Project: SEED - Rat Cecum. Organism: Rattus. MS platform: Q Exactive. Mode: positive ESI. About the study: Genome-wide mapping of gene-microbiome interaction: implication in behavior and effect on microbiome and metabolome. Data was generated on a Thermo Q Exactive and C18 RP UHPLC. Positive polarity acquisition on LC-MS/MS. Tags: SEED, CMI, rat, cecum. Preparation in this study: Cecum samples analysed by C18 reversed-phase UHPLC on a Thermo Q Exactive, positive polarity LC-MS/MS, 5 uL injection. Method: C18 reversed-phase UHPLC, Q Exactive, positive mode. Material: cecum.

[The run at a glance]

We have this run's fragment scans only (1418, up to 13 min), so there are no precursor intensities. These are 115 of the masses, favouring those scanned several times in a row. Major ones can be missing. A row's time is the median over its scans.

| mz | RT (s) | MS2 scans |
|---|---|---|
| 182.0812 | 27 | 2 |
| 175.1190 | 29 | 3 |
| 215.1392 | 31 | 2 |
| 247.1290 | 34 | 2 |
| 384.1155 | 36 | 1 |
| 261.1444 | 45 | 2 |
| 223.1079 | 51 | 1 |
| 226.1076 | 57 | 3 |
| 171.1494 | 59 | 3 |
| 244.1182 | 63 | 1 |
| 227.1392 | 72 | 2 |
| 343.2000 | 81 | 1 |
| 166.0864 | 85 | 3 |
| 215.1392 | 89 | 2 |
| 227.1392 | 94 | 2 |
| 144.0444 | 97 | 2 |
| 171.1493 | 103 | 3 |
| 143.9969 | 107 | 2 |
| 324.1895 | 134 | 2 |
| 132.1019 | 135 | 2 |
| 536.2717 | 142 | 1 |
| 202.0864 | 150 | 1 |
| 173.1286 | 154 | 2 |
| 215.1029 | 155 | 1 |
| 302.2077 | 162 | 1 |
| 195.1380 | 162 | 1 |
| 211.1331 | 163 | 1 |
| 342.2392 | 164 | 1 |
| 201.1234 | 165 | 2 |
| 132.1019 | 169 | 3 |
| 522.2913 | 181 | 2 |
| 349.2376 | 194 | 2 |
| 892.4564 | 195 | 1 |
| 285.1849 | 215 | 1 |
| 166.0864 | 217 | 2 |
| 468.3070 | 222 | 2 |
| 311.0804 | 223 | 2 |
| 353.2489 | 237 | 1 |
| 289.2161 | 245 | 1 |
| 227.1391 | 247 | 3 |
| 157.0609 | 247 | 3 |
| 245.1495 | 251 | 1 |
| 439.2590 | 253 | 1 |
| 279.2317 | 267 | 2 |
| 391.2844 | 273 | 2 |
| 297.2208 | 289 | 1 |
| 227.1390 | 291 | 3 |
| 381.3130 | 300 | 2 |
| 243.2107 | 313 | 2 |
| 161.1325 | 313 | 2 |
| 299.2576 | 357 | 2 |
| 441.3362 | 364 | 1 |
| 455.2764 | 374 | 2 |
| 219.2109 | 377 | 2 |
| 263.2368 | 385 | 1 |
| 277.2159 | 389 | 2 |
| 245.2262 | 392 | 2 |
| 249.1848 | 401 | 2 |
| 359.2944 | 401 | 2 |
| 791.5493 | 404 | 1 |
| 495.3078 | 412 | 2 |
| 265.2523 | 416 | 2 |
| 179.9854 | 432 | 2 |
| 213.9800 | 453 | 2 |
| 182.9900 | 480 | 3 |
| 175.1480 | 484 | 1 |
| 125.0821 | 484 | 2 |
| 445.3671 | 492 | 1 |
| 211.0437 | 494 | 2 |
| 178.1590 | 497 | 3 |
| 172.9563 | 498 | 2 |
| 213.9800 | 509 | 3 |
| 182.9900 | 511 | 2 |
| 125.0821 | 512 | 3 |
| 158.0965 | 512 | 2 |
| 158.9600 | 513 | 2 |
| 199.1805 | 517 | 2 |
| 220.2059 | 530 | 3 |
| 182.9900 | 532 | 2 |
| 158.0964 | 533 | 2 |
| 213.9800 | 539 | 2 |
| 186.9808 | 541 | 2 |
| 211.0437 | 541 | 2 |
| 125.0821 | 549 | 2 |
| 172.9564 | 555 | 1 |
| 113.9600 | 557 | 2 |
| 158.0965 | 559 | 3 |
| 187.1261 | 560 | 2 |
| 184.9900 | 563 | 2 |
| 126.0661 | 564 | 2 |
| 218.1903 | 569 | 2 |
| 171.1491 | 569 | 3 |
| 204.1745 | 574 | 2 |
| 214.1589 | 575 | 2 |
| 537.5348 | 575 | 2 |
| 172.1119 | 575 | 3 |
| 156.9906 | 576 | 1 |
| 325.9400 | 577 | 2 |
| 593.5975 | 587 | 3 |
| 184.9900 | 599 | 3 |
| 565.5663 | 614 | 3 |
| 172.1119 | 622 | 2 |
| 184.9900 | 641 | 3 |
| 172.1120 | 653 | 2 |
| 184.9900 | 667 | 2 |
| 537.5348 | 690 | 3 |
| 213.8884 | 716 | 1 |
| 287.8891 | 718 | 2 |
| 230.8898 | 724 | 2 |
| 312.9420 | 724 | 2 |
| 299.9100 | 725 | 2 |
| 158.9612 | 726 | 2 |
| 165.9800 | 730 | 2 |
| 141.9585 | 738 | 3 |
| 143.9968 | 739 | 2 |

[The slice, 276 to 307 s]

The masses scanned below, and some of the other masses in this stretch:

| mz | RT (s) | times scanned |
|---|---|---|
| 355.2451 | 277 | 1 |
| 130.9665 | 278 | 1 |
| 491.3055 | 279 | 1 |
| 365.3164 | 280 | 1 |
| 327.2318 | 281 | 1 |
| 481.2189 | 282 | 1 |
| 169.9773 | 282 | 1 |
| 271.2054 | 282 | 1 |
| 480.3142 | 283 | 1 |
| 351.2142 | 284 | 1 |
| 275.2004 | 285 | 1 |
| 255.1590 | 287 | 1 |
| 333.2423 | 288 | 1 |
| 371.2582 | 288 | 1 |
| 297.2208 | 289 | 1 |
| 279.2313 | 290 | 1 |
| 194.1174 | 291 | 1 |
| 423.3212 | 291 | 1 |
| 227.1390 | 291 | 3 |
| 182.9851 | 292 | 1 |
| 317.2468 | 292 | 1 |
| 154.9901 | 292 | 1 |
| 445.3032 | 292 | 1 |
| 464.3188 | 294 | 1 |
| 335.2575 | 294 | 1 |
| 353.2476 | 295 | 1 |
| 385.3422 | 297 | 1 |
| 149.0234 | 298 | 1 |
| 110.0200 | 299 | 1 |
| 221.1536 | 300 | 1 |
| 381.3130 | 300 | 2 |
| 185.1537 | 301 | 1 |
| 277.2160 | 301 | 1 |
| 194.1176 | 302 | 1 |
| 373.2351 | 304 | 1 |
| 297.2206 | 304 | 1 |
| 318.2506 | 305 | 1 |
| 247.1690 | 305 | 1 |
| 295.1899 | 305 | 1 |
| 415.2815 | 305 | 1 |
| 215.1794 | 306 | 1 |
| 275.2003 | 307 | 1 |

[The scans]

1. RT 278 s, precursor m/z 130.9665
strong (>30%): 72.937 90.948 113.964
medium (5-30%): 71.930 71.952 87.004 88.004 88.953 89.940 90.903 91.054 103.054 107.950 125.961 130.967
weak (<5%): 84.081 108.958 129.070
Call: Reads as inorganic or metal-containing ion. Confidence 0.80.

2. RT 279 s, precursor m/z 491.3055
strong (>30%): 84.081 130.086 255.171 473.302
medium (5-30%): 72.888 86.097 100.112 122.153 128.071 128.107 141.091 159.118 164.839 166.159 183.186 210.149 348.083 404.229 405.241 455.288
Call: By mass alone: 166.159 C11H20N+, 141.091 C8H13O2+, 130.086 C6H12NO2+, 128.107 C7H14NO+, 128.071 C6H10NO2+, 100.112 C6H14N+, 86.097 C5H12N+, 84.081 C5H10N+. Commonly read as 84.081 (lysine or pipecolate immonium), though other structures fit.

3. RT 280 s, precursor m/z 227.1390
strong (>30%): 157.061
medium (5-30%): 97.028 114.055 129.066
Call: [M+H]+ of C11H18N2O3, probably pentobarbital, CCCC(C)C1(CC)C(=O)NC(=O)NC1=O. Confidence 0.74.
Annotated peaks: m/z 97.028 C5H5O2+ | m/z 114.055 C5H8NO2+ | m/z 129.066 C5H9N2O2+ (C6H10O lost) | m/z 157.061 C6H9N2O3+ (*C1(CC)C(=O)NC(=O)NC1=O)
Chance of each structure for C11H18N2O3 [M+H]+: pentobarbital, CCCC(C)C1(CC)C(=O)NC(=O)NC1=O 0.74 | none of these 0.26

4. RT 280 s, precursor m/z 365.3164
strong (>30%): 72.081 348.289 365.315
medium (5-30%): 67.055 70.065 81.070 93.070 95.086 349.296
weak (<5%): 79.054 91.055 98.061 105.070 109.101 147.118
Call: Tentatively the lipid FA 18:3;O amide of putrescine (C22H40N2O2, [M+H]+). Confidence 0.84.
Annotated peaks: m/z 67.055 C5H7+ | m/z 70.065 C4H8N+ | m/z 72.081 C4H10N+ | m/z 79.054 C6H7+ | m/z 81.070 C6H9+ | m/z 91.055 C7H7+ | m/z 93.070 C7H9+ | m/z 95.086 C7H11+ | m/z 98.061 C5H8NO+ | m/z 105.070 C8H9+ | m/z 109.101 C8H13+ | m/z 147.118 C11H15+ | m/z 348.289 C22H38NO2+ (NH3 lost) | m/z 365.315 precursor

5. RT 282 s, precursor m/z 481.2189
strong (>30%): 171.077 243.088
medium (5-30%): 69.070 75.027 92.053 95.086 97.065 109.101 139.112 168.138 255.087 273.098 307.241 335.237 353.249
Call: By mass alone: 171.077 C7H11N2O3+, 168.138 C10H18NO+, 139.112 C9H15O+, 109.101 C8H13+, 97.065 C6H9O+, 95.086 C7H11+, 69.070 C5H9+. Formula candidates: C24H37N2O4S2+ 0.17.

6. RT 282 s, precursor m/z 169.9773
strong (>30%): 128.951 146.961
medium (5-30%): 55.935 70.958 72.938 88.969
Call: Reads as inorganic or metal-containing ion. Confidence 0.80.

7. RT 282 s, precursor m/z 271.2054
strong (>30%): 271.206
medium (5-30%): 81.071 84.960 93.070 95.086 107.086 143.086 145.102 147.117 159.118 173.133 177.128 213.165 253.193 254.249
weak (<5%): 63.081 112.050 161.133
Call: The ion is C19H27O+. Confidence 1.00.
Annotated peaks: m/z 81.071 C6H9+ | m/z 93.070 C7H9+ | m/z 95.086 C7H11+ | m/z 107.086 C8H11+ | m/z 143.086 C11H11+ | m/z 145.102 C11H13+ | m/z 147.117 C11H15+ | m/z 159.118 C12H15+ | m/z 161.133 C12H17+ | m/z 173.133 C13H17+ (C6H10O lost) | m/z 177.128 C12H17O+ (C7H10 lost) | m/z 213.165 C16H21+ (C3H6O lost) | m/z 271.206 precursor
Chance of each structure: androstanedione, CC12CCC3C(CCC4CC(=O)CCC43C)C1CCC2=O as [M+H-H2O]+ 0.34 | CC12CCC3C(=CC=C4CCCCC43C)C1CCC2=O as [M+H]+ 0.18 | CC12CCC3C(CC=C4C=CCCC43C)C1CC(=O)C2 as [M+H]+ 0.06 | CC12CCCC1C1CCC3CC(=O)CCC3(C)C1CC2=O as [M+H-H2O]+ 0.04 | none of these 0.38

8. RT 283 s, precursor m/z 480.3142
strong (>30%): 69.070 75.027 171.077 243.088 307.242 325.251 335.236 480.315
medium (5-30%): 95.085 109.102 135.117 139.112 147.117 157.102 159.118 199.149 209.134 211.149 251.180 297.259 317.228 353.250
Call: Best ion formula, uncertain: C27H46NO4S+. Confidence 0.66.
Annotated peaks: m/z 69.070 C5H9+ | m/z 75.027 C3H7S+ | m/z 95.085 C7H11+ | m/z 109.102 C8H13+ | m/z 135.117 C10H15+ | m/z 139.112 C9H15O+ | m/z 147.117 C11H15+ | m/z 157.102 C12H13+ | m/z 159.118 C12H15+ | m/z 199.149 C15H19+ | m/z 211.149 C16H19+ | m/z 251.180 C19H23+ | m/z 335.236 C24H31O+ | m/z 353.250 C21H37O2S+ | m/z 480.315 precursor

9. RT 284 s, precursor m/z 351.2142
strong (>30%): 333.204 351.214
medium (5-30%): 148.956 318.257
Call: Best ion formula, uncertain: C18H32NaO5+. Confidence 0.72.
Annotated peaks: m/z 333.204 C18H30NaO4+ (H2O lost) | m/z 351.214 precursor

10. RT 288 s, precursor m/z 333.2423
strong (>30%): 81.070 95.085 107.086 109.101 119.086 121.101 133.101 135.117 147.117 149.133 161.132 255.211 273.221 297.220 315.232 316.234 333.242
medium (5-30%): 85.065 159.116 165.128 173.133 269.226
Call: Likely formula C21H32O3 ([M+H]+, ion C21H33O3+). Confidence 0.86.
Annotated peaks: m/z 81.070 C6H9+ | m/z 85.065 C5H9O+ | m/z 95.085 C7H11+ | m/z 107.086 C8H11+ | m/z 109.101 C8H13+ | m/z 119.086 C9H11+ | m/z 121.101 C9H13+ | m/z 133.101 C10H13+ | m/z 135.117 C10H15+ | m/z 147.117 C11H15+ | m/z 149.133 C11H17+ | m/z 159.116 C12H15+ | m/z 161.132 C12H17+ | m/z 165.128 C11H17O+ | m/z 173.133 C13H17+ | m/z 255.211 C19H27+ (C2H6O3 lost) | m/z 269.226 C20H29+ (CH2O2 + H2O lost) | m/z 273.221 C19H29O+ (C2H4O2 lost) | m/z 315.232 C21H31O2+ (H2O lost) | m/z 333.242 precursor
Chance of each structure for C21H32O3 [M+H]+: Alfaxalone, CC(=O)C1CCC2C3CCC4CC(O)CCC4(C)C3C(=O)CC12C 0.24 | CC(=O)C1CCC2C3CCC4CCC(O)CC4(C)C3C(=O)CC12C 0.06 | CC(=O)C1CCC2C3CCC4CCCC(O)C4(C)C3C(=O)CC12C 0.05 | CC(=O)C1CCC2C3CCC4CC(O)C(=O)CC4(C)C3CCC12C 0.05 | CC(=O)C1CCC2(C)C(CCC3C4CCC(=O)OC4(C)CCC32)C1 (in silico) 0.03 | none of these 0.57

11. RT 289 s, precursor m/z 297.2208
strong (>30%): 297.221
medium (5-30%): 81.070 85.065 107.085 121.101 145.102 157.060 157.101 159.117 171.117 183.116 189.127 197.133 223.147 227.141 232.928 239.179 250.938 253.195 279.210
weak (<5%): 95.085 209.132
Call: Best ion formula, uncertain: C21H29O+. Confidence 0.87.
Annotated peaks: m/z 81.070 C6H9+ | m/z 85.065 C5H9O+ | m/z 95.085 C7H11+ | m/z 107.085 C8H11+ | m/z 121.101 C9H13+ | m/z 145.102 C11H13+ | m/z 157.101 C12H13+ | m/z 159.117 C12H15+ | m/z 171.117 C13H15+ | m/z 183.116 C14H15+ | m/z 189.127 C13H17O+ | m/z 197.133 C15H17+ | m/z 209.132 C16H17+ (C5H12O lost) | m/z 223.147 C17H19+ (C4H10O lost) | m/z 239.179 C18H23+ (C3H6O lost) | m/z 253.195 C19H25+ (C2H4O lost) | m/z 279.210 C21H27+ (H2O lost) | m/z 297.221 precursor
Chance of each structure for C21H30O2 [M+H-H2O]+: 7-Dehydropregnenolone, CC(=O)C1CCC2C3=CC=C4CC(O)CCC4(C)C3CCC12C 0.08 | CC(=O)C1CCC2C3=CC=C4CCCC(O)C4(C)C3CCC12C 0.03 | none of these 0.89

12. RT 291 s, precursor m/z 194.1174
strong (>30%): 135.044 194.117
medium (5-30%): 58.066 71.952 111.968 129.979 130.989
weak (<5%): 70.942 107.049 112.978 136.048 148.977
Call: Likely formula C11H16NO2 ([M]+, ion C11H16NO2+). Confidence 0.81.
Annotated peaks: m/z 58.066 C3H8N+ | m/z 107.049 C7H7O+ (C4H9NO lost) | m/z 135.044 C8H7O2+ (C3H9N lost) | m/z 194.117 precursor
Chance of each structure for C11H16NO2 [M]+: (4-carboxyphenyl)methyl-trimethylazanium, C[N+](C)(C)Cc1ccc(C(=O)O)cc1 0.48 | (3-carboxyphenyl)methyl-trimethylazanium, C[N+](C)(C)Cc1cccc(C(=O)O)c1 0.03 | none of these 0.49

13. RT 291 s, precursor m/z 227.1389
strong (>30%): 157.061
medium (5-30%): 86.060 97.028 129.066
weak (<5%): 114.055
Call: [M+H]+ of C11H18N2O3, probably pentobarbital, CCCC(C)C1(CC)C(=O)NC(=O)NC1=O. Confidence 0.74. Likely class: Azolidines.
Annotated peaks: m/z 86.060 C4H8NO+ | m/z 97.028 C5H5O2+ | m/z 114.055 C5H8NO2+ | m/z 129.066 C5H9N2O2+ (C6H10O lost) | m/z 157.061 C6H9N2O3+ (*C1(CC)C(=O)NC(=O)NC1=O)
Chance of each structure for C11H18N2O3 [M+H]+: pentobarbital, CCCC(C)C1(CC)C(=O)NC(=O)NC1=O 0.74 | none of these 0.26

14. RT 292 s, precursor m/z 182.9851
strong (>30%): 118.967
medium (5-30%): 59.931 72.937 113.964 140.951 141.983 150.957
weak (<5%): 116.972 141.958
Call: Reads as inorganic or metal-containing ion. Confidence 0.80.

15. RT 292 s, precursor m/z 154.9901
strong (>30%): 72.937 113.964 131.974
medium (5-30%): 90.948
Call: Reads as inorganic or metal-containing ion. Confidence 0.80.

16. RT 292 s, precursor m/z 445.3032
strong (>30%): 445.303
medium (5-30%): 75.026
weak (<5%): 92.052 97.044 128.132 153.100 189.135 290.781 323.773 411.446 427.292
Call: Best ion formula, uncertain: C24H42N2NaO4+. This scan alone may not settle the call.

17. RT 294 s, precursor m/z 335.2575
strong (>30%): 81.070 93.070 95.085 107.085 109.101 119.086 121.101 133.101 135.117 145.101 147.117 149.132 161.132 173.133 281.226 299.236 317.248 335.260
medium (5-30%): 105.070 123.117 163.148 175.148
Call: [M+H]+ of C21H34O3; a weak lead is 11-Keto-pregnanediol, CC(O)C1CCC2C3CCC4CC(O)CCC4(C)C3C(=O)CC12C or something close to it. Confidence 0.64.
Annotated peaks: m/z 81.070 C6H9+ | m/z 93.070 C7H9+ | m/z 95.085 C7H11+ | m/z 105.070 C8H9+ | m/z 107.085 C8H11+ | m/z 109.101 C8H13+ | m/z 119.086 C9H11+ | m/z 121.101 C9H13+ | m/z 123.117 C9H15+ | m/z 133.101 C10H13+ | m/z 135.117 C10H15+ | m/z 145.101 C11H13+ | m/z 147.117 C11H15+ | m/z 149.132 C11H17+ | m/z 161.132 C12H17+ | m/z 163.148 C12H19+ | m/z 173.133 C13H17+ | m/z 175.148 C13H19+ | m/z 281.226 C21H29+ (3 H2O lost) | m/z 299.236 C21H31O+ (2 H2O lost) | m/z 317.248 C21H33O2+ (H2O lost) | m/z 335.260 precursor
Chance of each structure for C21H34O3 [M+H]+: 11-Keto-pregnanediol, CC(O)C1CCC2C3CCC4CC(O)CCC4(C)C3C(=O)CC12C 0.11 | none of these 0.89

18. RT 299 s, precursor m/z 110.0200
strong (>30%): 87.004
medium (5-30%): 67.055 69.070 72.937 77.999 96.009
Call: Reads as inorganic or metal-containing ion. This scan alone may not settle the call. Confidence 0.90.

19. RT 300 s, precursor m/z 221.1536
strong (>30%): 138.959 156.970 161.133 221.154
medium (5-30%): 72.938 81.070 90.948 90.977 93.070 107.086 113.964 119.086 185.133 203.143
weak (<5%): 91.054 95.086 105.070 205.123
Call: Likely formula C14H20O2 ([M+H]+, ion C14H21O2+). Some main peaks are unassigned, so the spectrum may be mixed.

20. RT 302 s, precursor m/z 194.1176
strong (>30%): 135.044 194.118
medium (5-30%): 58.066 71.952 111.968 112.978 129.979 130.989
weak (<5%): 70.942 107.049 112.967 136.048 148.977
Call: Likely formula C11H16NO2 ([M]+, ion C11H16NO2+). Confidence 0.81.
Annotated peaks: m/z 58.066 C3H8N+ | m/z 107.049 C7H7O+ (C4H9NO lost) | m/z 135.044 C8H7O2+ (C3H9N lost) | m/z 194.118 precursor
Chance of each structure for C11H16NO2 [M]+: (4-carboxyphenyl)methyl-trimethylazanium, C[N+](C)(C)Cc1ccc(C(=O)O)cc1 0.48 | (3-carboxyphenyl)methyl-trimethylazanium, C[N+](C)(C)Cc1cccc(C(=O)O)c1 0.03 | none of these 0.49

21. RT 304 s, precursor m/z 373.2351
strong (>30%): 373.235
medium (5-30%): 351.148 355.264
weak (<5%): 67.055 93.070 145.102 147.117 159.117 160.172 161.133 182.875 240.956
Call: Best ion formula, uncertain: C21H34NaO4+.

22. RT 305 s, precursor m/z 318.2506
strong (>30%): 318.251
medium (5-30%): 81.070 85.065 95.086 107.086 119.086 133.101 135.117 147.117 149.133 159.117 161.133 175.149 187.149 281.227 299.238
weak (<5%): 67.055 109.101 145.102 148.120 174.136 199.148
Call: Best ion formula, uncertain: C21H33O2+. What was isolated is the M+1 isotope of that ion. Confidence 0.66.

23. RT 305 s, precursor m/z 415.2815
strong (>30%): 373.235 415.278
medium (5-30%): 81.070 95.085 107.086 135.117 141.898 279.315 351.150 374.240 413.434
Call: Mass differences fit C3H6 to 373.235. By mass alone: 135.117 C10H15+, 107.086 C8H11+, 95.085 C7H11+, 81.070 C6H9+.

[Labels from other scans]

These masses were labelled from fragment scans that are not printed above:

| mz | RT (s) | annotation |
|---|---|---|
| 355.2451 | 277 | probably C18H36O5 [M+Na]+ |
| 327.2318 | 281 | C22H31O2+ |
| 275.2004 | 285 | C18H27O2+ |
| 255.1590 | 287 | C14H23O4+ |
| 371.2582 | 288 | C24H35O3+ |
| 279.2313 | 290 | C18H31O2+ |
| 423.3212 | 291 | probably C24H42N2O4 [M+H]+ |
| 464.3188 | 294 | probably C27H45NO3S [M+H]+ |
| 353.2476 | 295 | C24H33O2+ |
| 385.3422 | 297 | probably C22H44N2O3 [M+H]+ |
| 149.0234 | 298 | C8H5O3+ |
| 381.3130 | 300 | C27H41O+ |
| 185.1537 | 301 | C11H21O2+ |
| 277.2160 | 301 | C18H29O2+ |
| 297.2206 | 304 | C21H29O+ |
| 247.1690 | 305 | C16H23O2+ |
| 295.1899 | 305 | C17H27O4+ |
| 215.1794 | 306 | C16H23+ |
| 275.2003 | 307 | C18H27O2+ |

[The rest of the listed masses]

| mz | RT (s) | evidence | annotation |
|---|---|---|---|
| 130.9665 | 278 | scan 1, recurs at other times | probably an inorganic or metal-containing ion (perhaps background, or a peak's tail) |
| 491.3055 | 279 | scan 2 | not assigned |
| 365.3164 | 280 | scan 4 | tentatively FA 18:3;O amide of putrescine, C22H40N2O2 [M+H]+ |
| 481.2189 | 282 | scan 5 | not assigned |
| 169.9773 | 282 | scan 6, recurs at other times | probably an inorganic or metal-containing ion (perhaps background, or a peak's tail) |
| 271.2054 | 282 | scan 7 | C19H27O+ |
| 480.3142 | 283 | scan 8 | tentatively C27H46NO4S+ |
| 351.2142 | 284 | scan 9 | tentatively C18H32NaO5+ |
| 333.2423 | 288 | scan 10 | probably C21H32O3 [M+H]+ |
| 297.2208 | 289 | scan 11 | tentatively C21H29O+ |
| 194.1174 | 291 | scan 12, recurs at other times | probably C11H16NO2 [M]+ (perhaps background, or a peak's tail) |
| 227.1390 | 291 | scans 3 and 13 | likely pentobarbital, C11H18N2O3 [M+H]+ |
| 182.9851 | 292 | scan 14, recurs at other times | probably an inorganic or metal-containing ion (perhaps background, or a peak's tail) |
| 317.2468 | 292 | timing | probably [M+H-H2O]+ of the molecule that gives 335.2575 (tentatively 11-Keto-pregnanediol or an isomer) |
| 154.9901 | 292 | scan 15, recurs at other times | probably an inorganic or metal-containing ion (perhaps background, or a peak's tail) |
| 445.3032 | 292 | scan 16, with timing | probably [M+Na]+ of the molecule that gives 423.3212 (C24H42N2O4) |
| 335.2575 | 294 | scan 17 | tentatively 11-Keto-pregnanediol or an isomer, C21H34O3 [M+H]+ |
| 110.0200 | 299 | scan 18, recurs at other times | probably an inorganic or metal-containing ion (perhaps background, or a peak's tail) |
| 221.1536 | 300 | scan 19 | probably C14H20O2 [M+H]+ (the spectrum may be mixed) |
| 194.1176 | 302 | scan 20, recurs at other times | probably C11H16NO2 [M]+ (perhaps background, or a peak's tail) |
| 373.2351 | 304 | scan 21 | tentatively C21H34NaO4+ |
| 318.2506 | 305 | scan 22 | perhaps an isotope peak of C21H33O2+ |
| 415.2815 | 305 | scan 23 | not assigned |

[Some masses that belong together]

- At 291 s, 2 masses probably come from one molecule, C24H42N2O4: 423.3212 [M+H]+ and 445.3032 [M+Na]+.
- At 294 s, 2 masses probably come from one molecule, tentatively 11-Keto-pregnanediol or an isomer (C21H34O3): 335.2575 [M+H]+ and 317.2468 [M+H-H2O]+.